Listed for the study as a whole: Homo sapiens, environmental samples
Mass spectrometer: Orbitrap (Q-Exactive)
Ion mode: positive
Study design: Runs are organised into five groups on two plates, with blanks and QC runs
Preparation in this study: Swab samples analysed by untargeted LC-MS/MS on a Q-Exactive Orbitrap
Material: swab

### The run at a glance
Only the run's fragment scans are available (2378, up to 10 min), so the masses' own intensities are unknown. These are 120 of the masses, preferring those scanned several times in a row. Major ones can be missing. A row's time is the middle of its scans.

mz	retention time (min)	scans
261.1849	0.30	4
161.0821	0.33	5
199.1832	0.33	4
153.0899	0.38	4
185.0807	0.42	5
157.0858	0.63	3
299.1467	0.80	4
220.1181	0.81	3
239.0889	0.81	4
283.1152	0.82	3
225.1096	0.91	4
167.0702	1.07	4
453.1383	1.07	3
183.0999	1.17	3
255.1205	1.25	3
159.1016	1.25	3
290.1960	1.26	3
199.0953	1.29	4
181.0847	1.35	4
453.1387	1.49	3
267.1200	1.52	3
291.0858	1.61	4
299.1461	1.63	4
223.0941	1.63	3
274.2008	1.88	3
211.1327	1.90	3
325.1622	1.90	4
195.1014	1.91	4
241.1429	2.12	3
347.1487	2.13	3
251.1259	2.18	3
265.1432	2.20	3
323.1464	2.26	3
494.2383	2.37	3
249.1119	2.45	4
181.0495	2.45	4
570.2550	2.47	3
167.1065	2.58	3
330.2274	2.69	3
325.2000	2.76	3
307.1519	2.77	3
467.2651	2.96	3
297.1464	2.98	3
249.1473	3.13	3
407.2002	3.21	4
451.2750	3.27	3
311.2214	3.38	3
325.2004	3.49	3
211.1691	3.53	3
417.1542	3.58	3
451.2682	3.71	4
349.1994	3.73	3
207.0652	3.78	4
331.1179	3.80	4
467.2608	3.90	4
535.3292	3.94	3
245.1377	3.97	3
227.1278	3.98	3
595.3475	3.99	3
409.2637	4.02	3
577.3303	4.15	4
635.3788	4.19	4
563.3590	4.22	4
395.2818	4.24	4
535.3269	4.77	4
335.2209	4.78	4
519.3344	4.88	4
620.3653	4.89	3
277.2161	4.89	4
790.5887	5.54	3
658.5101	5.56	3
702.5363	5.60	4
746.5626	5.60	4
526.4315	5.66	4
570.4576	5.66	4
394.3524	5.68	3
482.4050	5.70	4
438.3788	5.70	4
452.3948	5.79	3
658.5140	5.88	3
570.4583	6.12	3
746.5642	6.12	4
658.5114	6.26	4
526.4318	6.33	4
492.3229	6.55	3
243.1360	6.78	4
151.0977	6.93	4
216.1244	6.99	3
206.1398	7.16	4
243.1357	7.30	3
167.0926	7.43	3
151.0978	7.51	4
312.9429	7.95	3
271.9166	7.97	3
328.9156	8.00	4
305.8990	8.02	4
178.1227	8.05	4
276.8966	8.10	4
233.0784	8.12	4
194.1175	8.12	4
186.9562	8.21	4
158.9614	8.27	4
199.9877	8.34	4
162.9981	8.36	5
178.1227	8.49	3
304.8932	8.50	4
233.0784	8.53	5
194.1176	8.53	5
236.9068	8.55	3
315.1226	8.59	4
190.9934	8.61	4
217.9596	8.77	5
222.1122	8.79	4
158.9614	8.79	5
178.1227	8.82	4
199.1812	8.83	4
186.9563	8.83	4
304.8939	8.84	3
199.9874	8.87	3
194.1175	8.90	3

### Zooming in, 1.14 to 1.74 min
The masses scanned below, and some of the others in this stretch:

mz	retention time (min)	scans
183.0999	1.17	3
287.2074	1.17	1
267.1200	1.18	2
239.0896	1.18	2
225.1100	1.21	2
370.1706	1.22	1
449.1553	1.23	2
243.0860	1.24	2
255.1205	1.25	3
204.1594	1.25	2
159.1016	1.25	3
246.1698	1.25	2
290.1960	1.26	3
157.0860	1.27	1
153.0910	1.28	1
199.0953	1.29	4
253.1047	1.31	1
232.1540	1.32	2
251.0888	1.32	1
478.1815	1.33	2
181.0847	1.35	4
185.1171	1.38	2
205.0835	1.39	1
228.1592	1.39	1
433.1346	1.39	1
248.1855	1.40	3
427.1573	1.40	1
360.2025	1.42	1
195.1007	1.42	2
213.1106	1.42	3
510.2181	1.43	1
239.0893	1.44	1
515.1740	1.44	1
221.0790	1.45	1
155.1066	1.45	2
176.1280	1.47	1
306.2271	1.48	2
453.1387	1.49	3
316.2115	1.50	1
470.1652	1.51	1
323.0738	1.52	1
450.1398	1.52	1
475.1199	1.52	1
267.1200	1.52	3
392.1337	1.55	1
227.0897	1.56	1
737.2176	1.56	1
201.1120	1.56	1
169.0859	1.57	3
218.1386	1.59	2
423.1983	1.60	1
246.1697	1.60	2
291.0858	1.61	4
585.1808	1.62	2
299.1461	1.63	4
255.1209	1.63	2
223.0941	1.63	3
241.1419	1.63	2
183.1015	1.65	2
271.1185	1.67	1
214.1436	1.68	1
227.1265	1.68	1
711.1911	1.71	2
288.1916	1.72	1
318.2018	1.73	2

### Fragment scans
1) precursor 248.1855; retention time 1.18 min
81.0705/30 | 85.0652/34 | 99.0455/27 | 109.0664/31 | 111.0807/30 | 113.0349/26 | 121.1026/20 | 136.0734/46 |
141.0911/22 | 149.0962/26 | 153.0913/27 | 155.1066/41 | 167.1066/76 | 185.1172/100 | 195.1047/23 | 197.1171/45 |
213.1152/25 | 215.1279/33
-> Ion formula probably C12H26NO4+.

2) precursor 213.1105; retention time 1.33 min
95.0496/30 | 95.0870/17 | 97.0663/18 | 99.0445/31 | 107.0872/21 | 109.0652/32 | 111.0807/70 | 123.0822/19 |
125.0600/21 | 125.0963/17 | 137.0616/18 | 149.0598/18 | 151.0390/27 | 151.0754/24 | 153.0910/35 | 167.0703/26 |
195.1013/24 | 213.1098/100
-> Neutral losses: H2O to 195.1013. Small ions: 125.0600 C7H9O2+, 111.0807 C7H11O+, 109.0652 C7H9O+. No confident formula. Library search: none.

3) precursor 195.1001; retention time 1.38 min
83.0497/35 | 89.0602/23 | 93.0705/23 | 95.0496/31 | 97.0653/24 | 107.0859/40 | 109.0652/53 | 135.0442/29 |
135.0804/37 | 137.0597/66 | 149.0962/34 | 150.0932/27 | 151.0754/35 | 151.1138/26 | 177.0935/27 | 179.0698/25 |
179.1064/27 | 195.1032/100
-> Small ions: 109.0652 C7H9O+, 107.0859 C8H11+, 97.0653 C6H9O+, 95.0496 C6H7O+, 89.0602 C4H9O2+, 83.0497 C5H7O+. Possible markers: 89.0602 (polyethylene glycol unit). No confident formula. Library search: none.

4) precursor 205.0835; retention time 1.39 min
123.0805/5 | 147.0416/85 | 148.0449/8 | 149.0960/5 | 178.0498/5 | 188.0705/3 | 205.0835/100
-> Ion formula probably C10H14NaO3+. (p = 0.87).
Fragment ions: m/z 205.0835 C10H14NaO3+ (precursor); m/z 147.0416 C7H8NaO2+ (C3H6O lost)

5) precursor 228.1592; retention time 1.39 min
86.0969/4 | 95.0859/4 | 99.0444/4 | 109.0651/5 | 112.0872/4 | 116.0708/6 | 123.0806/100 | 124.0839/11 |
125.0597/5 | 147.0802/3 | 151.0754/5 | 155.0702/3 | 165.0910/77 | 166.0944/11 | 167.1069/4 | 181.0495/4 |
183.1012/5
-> Likely formula C12H18O3 ([M+NH4]+, ion C12H22NO3+). (p = 0.79).
Fragment ions: m/z 183.1012 C10H15O3+ (C2H7N lost); m/z 165.0910 C10H13O2+; m/z 151.0754 C9H11O2+; m/z 125.0597 C7H9O2+; m/z 109.0651 C7H9O+; m/z 95.0859 C7H11+
Ranked candidates for C12H18O3 [M+NH4]+: Jasmonic acid, CCC=CCC1C(=O)CCC1CC(=O)O (0.10); other (0.90)

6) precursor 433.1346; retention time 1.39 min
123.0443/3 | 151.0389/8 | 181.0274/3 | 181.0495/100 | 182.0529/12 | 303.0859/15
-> Ion formula C18H25O12+; adduct and structure open. A better scan would help confirm this. (p = 0.94).
Fragment ions: m/z 303.0859 C16H15O6+; m/z 181.0495 C9H9O4+; m/z 151.0389 C8H7O3+

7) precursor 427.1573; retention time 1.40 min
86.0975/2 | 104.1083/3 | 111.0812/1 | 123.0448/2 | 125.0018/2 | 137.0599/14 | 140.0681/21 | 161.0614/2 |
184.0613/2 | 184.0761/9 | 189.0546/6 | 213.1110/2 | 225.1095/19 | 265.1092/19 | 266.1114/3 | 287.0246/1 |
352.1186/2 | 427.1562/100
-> Small ions: 123.0448 C7H7O2+, 111.0812 C7H11O+. No confident formula. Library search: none.

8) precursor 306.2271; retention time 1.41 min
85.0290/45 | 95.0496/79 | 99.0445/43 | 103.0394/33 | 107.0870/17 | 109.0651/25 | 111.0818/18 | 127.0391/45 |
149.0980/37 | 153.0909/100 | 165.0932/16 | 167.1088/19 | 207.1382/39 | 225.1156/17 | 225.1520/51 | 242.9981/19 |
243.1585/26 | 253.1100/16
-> Ion formula probably C15H32NO5+. (p = 0.69).
Fragment ions: m/z 243.1585 C13H23O4+; m/z 207.1382 C13H19O2+; m/z 127.0391 C6H7O3+; m/z 109.0651 C7H9O+; m/z 103.0394 C4H7O3+; m/z 99.0445 C5H7O2+; m/z 95.0496 C6H7O+; m/z 85.0290 C4H5O2+

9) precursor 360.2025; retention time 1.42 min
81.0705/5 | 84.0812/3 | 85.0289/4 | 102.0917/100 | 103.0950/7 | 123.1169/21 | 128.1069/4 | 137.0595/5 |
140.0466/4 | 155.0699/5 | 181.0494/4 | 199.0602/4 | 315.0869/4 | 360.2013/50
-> Likely formula C17H29NO7 ([M+H]+, ion C17H30NO7+). A better scan would help confirm this. (p = 0.82).
Fragment ions: m/z 360.2013 C17H30NO7+ (precursor); m/z 199.0602 C9H11O5+; m/z 155.0699 C8H11O3+; m/z 137.0595 C8H9O2+; m/z 128.1069 C7H14NO+; m/z 123.1169 C9H15+; m/z 102.0917 C5H12NO+; m/z 81.0705 C6H9+
Ranked candidates for C17H29NO7 [M+H]+: CC1(C)CC(OC(=O)CC(CC(=O)O)C(=O)O)CC(C)(C)N1CCO (in silico) (0.11); other (0.89)

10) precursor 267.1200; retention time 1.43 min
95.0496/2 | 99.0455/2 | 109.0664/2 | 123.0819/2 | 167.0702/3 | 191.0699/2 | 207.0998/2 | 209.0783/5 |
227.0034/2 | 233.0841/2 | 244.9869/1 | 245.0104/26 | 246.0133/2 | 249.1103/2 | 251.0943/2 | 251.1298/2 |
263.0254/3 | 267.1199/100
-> Ion formula probably C12H20NaO5+. A better scan would help confirm this.

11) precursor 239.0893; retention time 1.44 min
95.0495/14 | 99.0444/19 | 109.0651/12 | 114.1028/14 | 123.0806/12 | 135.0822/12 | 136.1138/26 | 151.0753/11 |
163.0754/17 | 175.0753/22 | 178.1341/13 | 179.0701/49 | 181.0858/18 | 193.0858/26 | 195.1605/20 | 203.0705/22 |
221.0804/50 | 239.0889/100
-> Ion formula probably C10H16NaO5+. A better scan would help confirm this.

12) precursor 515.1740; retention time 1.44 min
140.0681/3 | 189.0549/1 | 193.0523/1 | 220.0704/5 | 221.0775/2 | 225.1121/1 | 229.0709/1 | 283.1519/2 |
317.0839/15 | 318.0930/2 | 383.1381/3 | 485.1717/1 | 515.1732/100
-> Ion formula probably C21H32NaO13+. A better scan would help confirm this. (p = 0.82).
Fragment ions: m/z 515.1732 C21H32NaO13+ (precursor); m/z 317.0839 C11H18NaO9+; m/z 283.1519 C13H24NaO5+; m/z 229.0709 C10H13O6+; m/z 225.1121 C12H17O4+; m/z 221.0775 C10H14NaO4+; m/z 220.0704 C10H13NaO4+•; m/z 189.0549 C11H9O3+
Ranked candidates for C21H32O13 [M+Na]+: COc1cc(COC2OC(COC3OCC(O)(CO)C3O)C(O)C(O)C2O)cc(OC)c1OC (0.20); other (0.80)

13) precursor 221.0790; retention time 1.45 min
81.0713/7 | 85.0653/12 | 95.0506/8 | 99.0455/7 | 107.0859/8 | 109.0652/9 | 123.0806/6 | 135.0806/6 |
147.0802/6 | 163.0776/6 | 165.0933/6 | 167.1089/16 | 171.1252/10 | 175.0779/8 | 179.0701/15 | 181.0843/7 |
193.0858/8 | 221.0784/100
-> Likely formula C10H14O4 ([M+Na]+, ion C10H14NaO4+).

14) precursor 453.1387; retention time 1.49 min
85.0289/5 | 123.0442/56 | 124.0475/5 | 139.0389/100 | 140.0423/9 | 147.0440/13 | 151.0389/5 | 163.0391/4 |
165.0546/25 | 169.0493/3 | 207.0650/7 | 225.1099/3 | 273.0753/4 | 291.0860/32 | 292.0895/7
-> [M+H]+ of C21H24O11; a weak lead is Catechin 7-O-glucopyranoside, OCC1OC(Oc2cc(O)c3c(c2)OC(c2ccc(O)c(O)c2)C(O)C3)C(O)C(O)C1O or something close to it. (p = 0.50). Likely class: Flavonoids.
Fragment ions: m/z 291.0860 C15H15O6+; m/z 207.0650 C11H11O4+; m/z 165.0546 C9H9O3+; m/z 151.0389 C8H7O3+; m/z 147.0440 C9H7O2+; m/z 139.0389 C7H7O3+; m/z 123.0442 C7H7O2+; m/z 85.0289 C4H5O2+

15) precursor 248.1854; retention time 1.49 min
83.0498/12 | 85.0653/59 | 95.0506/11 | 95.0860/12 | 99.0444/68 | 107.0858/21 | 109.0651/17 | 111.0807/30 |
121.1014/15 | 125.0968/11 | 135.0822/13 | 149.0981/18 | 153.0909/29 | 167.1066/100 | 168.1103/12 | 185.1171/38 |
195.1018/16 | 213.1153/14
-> Likely formula C12H22O4 ([M+NH4]+, ion C12H26NO4+). (p = 0.83).
Fragment ions: m/z 185.1171 C10H17O3+; m/z 167.1066 C10H15O2+; m/z 111.0807 C7H11O+; m/z 109.0651 C7H9O+; m/z 107.0858 C8H11+; m/z 99.0444 C5H7O2+; m/z 95.0860 C7H11+; m/z 85.0653 C5H9O+; m/z 83.0498 C5H7O+

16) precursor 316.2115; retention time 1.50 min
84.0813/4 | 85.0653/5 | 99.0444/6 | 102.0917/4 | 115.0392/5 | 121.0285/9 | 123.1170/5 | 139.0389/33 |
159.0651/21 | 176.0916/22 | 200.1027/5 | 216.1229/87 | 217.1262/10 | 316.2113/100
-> Likely formula C16H29NO5 ([M+H]+, ion C16H30NO5+). (p = 0.70).
Fragment ions: m/z 316.2113 C16H30NO5+ (precursor); m/z 216.1229 C10H18NO4+; m/z 176.0916 C7H14NO4+; m/z 159.0651 C7H11O4+; m/z 139.0389 C7H7O3+; m/z 123.1170 C9H15+; m/z 121.0285 C7H5O2+; m/z 115.0392 C5H7O3+; m/z 102.0917 C5H12NO+; m/z 99.0444 C5H7O2+; m/z 85.0653 C5H9O+; m/z 84.0813 C5H10N+
Ranked candidates for C16H29NO5 [M+H]+: COC(=O)CCC(=O)OCCN1C(C)(C)CC(O)CC1(C)C (0.42); other (0.58)

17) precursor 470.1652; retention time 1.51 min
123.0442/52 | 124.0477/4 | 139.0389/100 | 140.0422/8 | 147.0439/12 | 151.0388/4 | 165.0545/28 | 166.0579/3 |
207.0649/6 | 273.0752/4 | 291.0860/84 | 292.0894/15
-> Comes out with scan 14, and together they fit one molecule, C21H24O11, as [M+H]+ there and [M+NH4]+ here. [M+NH4]+ of C21H24O11; a weak lead is Catechin 7-O-glucopyranoside, OCC1OC(Oc2cc(O)c3c(c2)OC(c2ccc(O)c(O)c2)C(O)C3)C(O)C(O)C1O or something close to it. (p = 0.53). Likely class: Flavonoids.
Fragment ions: m/z 291.0860 C15H15O6+; m/z 273.0752 C15H13O5+; m/z 207.0649 C11H11O4+; m/z 165.0545 C9H9O3+; m/z 151.0388 C8H7O3+; m/z 147.0439 C9H7O2+; m/z 139.0389 C7H7O3+; m/z 123.0442 C7H7O2+
Ranked candidates for C21H24O11 [M+NH4]+: Catechin 7-O-glucopyranoside, OCC1OC(Oc2cc(O)c3c(c2)OC(c2ccc(O)c(O)c2)C(O)C3)C(O)C(O)C1O (0.38); Catechin 3-O-glucose, OCC1OC(OC2Cc3c(O)cc(O)cc3OC2c2ccc(O)c(O)c2)C(O)C(O)C1O (0.11); Catechin-5-O-glucoside, OCC1OC(Oc2cc(O)cc3c2CC(O)C(c2ccc(O)c(O)c2)O3)C(O)C(O)C1O (0.10); Catechin 3'-glucoside, OCC1OC(Oc2cc(C3Oc4cc(O)cc(O)c4CC3O)ccc2O)C(O)C(O)C1O (0.04); Catechin 4'-O-glucopyranoside, OCC1OC(Oc2ccc(C3Oc4cc(O)cc(O)c4CC3O)cc2O)C(O)C(O)C1O (0.04); other (0.33)

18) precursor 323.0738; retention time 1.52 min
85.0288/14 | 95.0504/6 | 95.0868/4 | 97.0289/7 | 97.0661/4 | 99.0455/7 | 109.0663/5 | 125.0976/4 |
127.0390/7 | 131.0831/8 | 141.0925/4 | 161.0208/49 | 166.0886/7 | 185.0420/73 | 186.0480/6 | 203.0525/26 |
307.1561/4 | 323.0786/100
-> Neutral losses: C6H10O5 to 161.0208. Small ions: 97.0289 C5H5O2+, 85.0288 C4H5O2+. No confident formula. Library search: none.

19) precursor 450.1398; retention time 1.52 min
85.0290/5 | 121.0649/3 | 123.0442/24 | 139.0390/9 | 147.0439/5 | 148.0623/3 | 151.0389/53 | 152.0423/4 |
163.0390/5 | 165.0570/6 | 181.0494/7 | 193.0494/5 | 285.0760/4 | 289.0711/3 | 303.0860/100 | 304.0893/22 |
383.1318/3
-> Ion formula probably C21H24NO10+. (p = 0.52).
Fragment ions: m/z 303.0860 C16H15O6+; m/z 193.0494 C10H9O4+; m/z 181.0494 C9H9O4+; m/z 163.0390 C9H7O3+; m/z 151.0389 C8H7O3+; m/z 147.0439 C9H7O2+; m/z 139.0390 C7H7O3+; m/z 123.0442 C7H7O2+; m/z 85.0290 C4H5O2+

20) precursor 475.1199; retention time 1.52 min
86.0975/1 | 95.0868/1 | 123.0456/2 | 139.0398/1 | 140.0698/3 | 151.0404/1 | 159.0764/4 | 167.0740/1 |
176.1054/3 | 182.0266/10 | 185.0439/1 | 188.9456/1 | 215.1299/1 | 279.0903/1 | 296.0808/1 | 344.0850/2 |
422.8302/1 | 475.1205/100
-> Comes out with scan 14, and the two masses fit one molecule, C21H24O11, as [M+H]+ there and [M+Na]+ here. The ion is then C21H24NaO11+.

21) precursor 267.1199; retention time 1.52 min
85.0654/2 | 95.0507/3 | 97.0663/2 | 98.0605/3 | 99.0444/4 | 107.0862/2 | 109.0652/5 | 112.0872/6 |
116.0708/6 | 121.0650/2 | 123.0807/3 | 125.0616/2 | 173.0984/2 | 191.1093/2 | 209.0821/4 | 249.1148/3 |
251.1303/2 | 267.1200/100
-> Ion formula probably C12H20NaO5+. A better scan would help confirm this.

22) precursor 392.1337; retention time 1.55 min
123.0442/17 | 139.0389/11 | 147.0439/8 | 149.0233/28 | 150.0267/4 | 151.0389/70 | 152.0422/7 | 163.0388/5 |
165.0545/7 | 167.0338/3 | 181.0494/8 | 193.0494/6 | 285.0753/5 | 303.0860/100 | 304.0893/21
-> Likely formula C19H18O8 ([M+NH4]+, ion C19H22NO8+). (p = 0.89).
Fragment ions: m/z 303.0860 C16H15O6+ (C3H7NO2 lost); m/z 285.0753 C16H13O5+; m/z 193.0494 C10H9O4+; m/z 181.0494 C9H9O4+; m/z 165.0545 C9H9O3+; m/z 163.0388 C9H7O3+; m/z 151.0389 C8H7O3+; m/z 149.0233 C8H5O3+; m/z 147.0439 C9H7O2+; m/z 139.0389 C7H7O3+; m/z 123.0442 C7H7O2+

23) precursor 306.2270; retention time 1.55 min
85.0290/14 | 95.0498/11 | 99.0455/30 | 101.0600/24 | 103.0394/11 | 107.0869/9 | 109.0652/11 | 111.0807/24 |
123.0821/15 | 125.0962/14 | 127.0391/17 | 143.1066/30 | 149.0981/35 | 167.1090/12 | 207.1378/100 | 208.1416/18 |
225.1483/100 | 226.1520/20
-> Ion formula probably C15H32NO5+. The call may need more than this one scan. (p = 0.54).
Fragment ions: m/z 225.1483 C13H21O3+; m/z 207.1378 C13H19O2+; m/z 143.1066 C8H15O2+; m/z 127.0391 C6H7O3+; m/z 111.0807 C7H11O+; m/z 109.0652 C7H9O+; m/z 103.0394 C4H7O3+; m/z 101.0600 C5H9O2+; m/z 95.0498 C6H7O+; m/z 85.0290 C4H5O2+

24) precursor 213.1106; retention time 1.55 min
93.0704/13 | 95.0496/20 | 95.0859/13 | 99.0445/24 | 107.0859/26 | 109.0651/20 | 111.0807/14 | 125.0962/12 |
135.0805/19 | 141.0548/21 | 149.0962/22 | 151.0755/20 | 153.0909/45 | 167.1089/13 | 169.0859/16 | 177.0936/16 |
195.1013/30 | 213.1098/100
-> Neutral losses: H2O to 195.1013. Small ions: 141.0548 C7H9O3+, 111.0807 C7H11O+, 109.0651 C7H9O+, 107.0859 C8H11+, 99.0445 C5H7O2+, 95.0859 C7H11+, 95.0496 C6H7O+, 93.0704 C7H9+. No confident formula. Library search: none.

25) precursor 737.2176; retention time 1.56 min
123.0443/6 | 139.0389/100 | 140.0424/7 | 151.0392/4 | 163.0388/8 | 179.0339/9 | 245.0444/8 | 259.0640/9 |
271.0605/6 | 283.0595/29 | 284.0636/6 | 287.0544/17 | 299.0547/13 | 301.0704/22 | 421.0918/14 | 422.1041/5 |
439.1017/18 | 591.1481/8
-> Small ions: 123.0443 C7H7O2+. Candidate ion formulas, none certain: C36H37N2O15+ 0.09. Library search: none.

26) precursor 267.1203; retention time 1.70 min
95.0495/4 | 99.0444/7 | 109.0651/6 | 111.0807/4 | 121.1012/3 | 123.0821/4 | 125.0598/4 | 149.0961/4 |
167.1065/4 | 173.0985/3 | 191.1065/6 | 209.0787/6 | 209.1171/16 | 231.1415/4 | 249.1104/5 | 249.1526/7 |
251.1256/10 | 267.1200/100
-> Likely formula C12H20O5 ([M+Na]+, ion C12H20NaO5+). (p = 0.85).
Fragment ions: m/z 267.1200 C12H20NaO5+ (precursor); m/z 249.1104 C12H18NaO4+ (H2O lost); m/z 209.1171 C12H17O3+; m/z 209.0787 C9H14NaO4+ (C3H6O lost); m/z 191.1065 C12H15O2+; m/z 167.1065 C10H15O2+; m/z 125.0598 C7H9O2+; m/z 111.0807 C7H11O+; m/z 109.0651 C7H9O+; m/z 99.0444 C5H7O2+; m/z 95.0495 C6H7O+

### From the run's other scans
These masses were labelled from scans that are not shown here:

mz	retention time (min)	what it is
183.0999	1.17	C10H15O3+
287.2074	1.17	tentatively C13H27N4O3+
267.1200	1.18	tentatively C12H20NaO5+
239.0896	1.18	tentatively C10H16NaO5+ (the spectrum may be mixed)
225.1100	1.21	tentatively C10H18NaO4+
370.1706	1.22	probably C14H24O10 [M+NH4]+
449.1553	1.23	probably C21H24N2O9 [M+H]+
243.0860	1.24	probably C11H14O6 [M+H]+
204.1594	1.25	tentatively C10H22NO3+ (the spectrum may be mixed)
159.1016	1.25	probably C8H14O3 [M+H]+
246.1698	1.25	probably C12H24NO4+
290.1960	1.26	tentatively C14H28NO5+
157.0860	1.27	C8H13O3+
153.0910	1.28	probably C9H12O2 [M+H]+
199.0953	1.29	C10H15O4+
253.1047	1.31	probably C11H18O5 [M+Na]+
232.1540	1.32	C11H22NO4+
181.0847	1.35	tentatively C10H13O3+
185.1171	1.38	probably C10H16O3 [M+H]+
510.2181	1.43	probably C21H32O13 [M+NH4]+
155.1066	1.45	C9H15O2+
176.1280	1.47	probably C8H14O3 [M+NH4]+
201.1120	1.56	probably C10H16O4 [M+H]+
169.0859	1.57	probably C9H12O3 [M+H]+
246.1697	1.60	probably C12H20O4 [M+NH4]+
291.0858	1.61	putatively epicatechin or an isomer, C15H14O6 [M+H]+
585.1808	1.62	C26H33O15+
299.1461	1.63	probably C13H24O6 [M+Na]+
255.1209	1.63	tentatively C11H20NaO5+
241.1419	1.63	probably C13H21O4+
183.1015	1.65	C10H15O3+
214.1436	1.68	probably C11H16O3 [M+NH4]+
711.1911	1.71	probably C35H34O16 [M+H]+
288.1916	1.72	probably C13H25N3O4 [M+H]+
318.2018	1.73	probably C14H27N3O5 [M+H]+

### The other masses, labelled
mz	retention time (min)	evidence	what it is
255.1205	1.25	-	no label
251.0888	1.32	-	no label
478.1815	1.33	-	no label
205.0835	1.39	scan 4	tentatively C10H14NaO3+
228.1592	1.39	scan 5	probably C12H18O3 [M+NH4]+
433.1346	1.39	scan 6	probably C18H25O12+
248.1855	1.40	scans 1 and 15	probably C12H22O4 [M+NH4]+
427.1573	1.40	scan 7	no label
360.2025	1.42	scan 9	probably C17H29NO7 [M+H]+
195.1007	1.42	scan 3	no label
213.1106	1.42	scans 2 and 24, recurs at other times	no label (perhaps background, or a peak's tail)
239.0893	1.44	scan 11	tentatively C10H16NaO5+
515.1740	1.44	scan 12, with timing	probably [M+Na]+ of the molecule that gives 510.2181 (C21H32O13)
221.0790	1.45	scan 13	probably C10H14O4 [M+Na]+
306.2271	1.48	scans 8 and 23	tentatively C15H32NO5+
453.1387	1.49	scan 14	tentatively Catechin 7-O-glucopyranoside or an isomer, C21H24O11 [M+H]+
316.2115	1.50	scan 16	probably C16H29NO5 [M+H]+
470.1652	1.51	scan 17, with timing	probably [M+NH4]+ of the molecule that gives 453.1387 (tentatively Catechin 7-O-glucopyranoside or an isomer)
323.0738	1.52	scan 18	no label
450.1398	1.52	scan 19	tentatively C21H24NO10+
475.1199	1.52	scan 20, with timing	probably [M+Na]+ of the molecule that gives 453.1387 (tentatively Catechin 7-O-glucopyranoside or an isomer)
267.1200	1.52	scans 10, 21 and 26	probably C12H20O5 [M+Na]+
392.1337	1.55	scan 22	probably C19H18O8 [M+NH4]+
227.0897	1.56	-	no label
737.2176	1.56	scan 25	no label
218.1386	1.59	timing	probably [M+NH4]+ of the molecule that gives 201.1120 (C10H16O4)
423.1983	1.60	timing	probably [2M+Na]+ of the molecule that gives 201.1120 (C10H16O4)
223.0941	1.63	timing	probably [M+Na]+ of the molecule that gives 201.1120 (C10H16O4)
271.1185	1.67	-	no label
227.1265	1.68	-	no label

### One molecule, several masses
- At 1.43 min, 2 masses probably come from one molecule, C21H32O13: 510.2181 [M+NH4]+ and 515.1740 [M+Na]+.
- At 1.49 min, 3 masses probably come from one molecule, tentatively Catechin 7-O-glucopyranoside or an isomer (C21H24O11): 453.1387 [M+H]+, 475.1199 [M+Na]+ and 470.1652 [M+NH4]+.
- At 1.56 min, 4 masses probably come from one molecule, C10H16O4: 201.1120 [M+H]+, 223.0941 [M+Na]+, 218.1386 [M+NH4]+ and 423.1983 [2M+Na]+.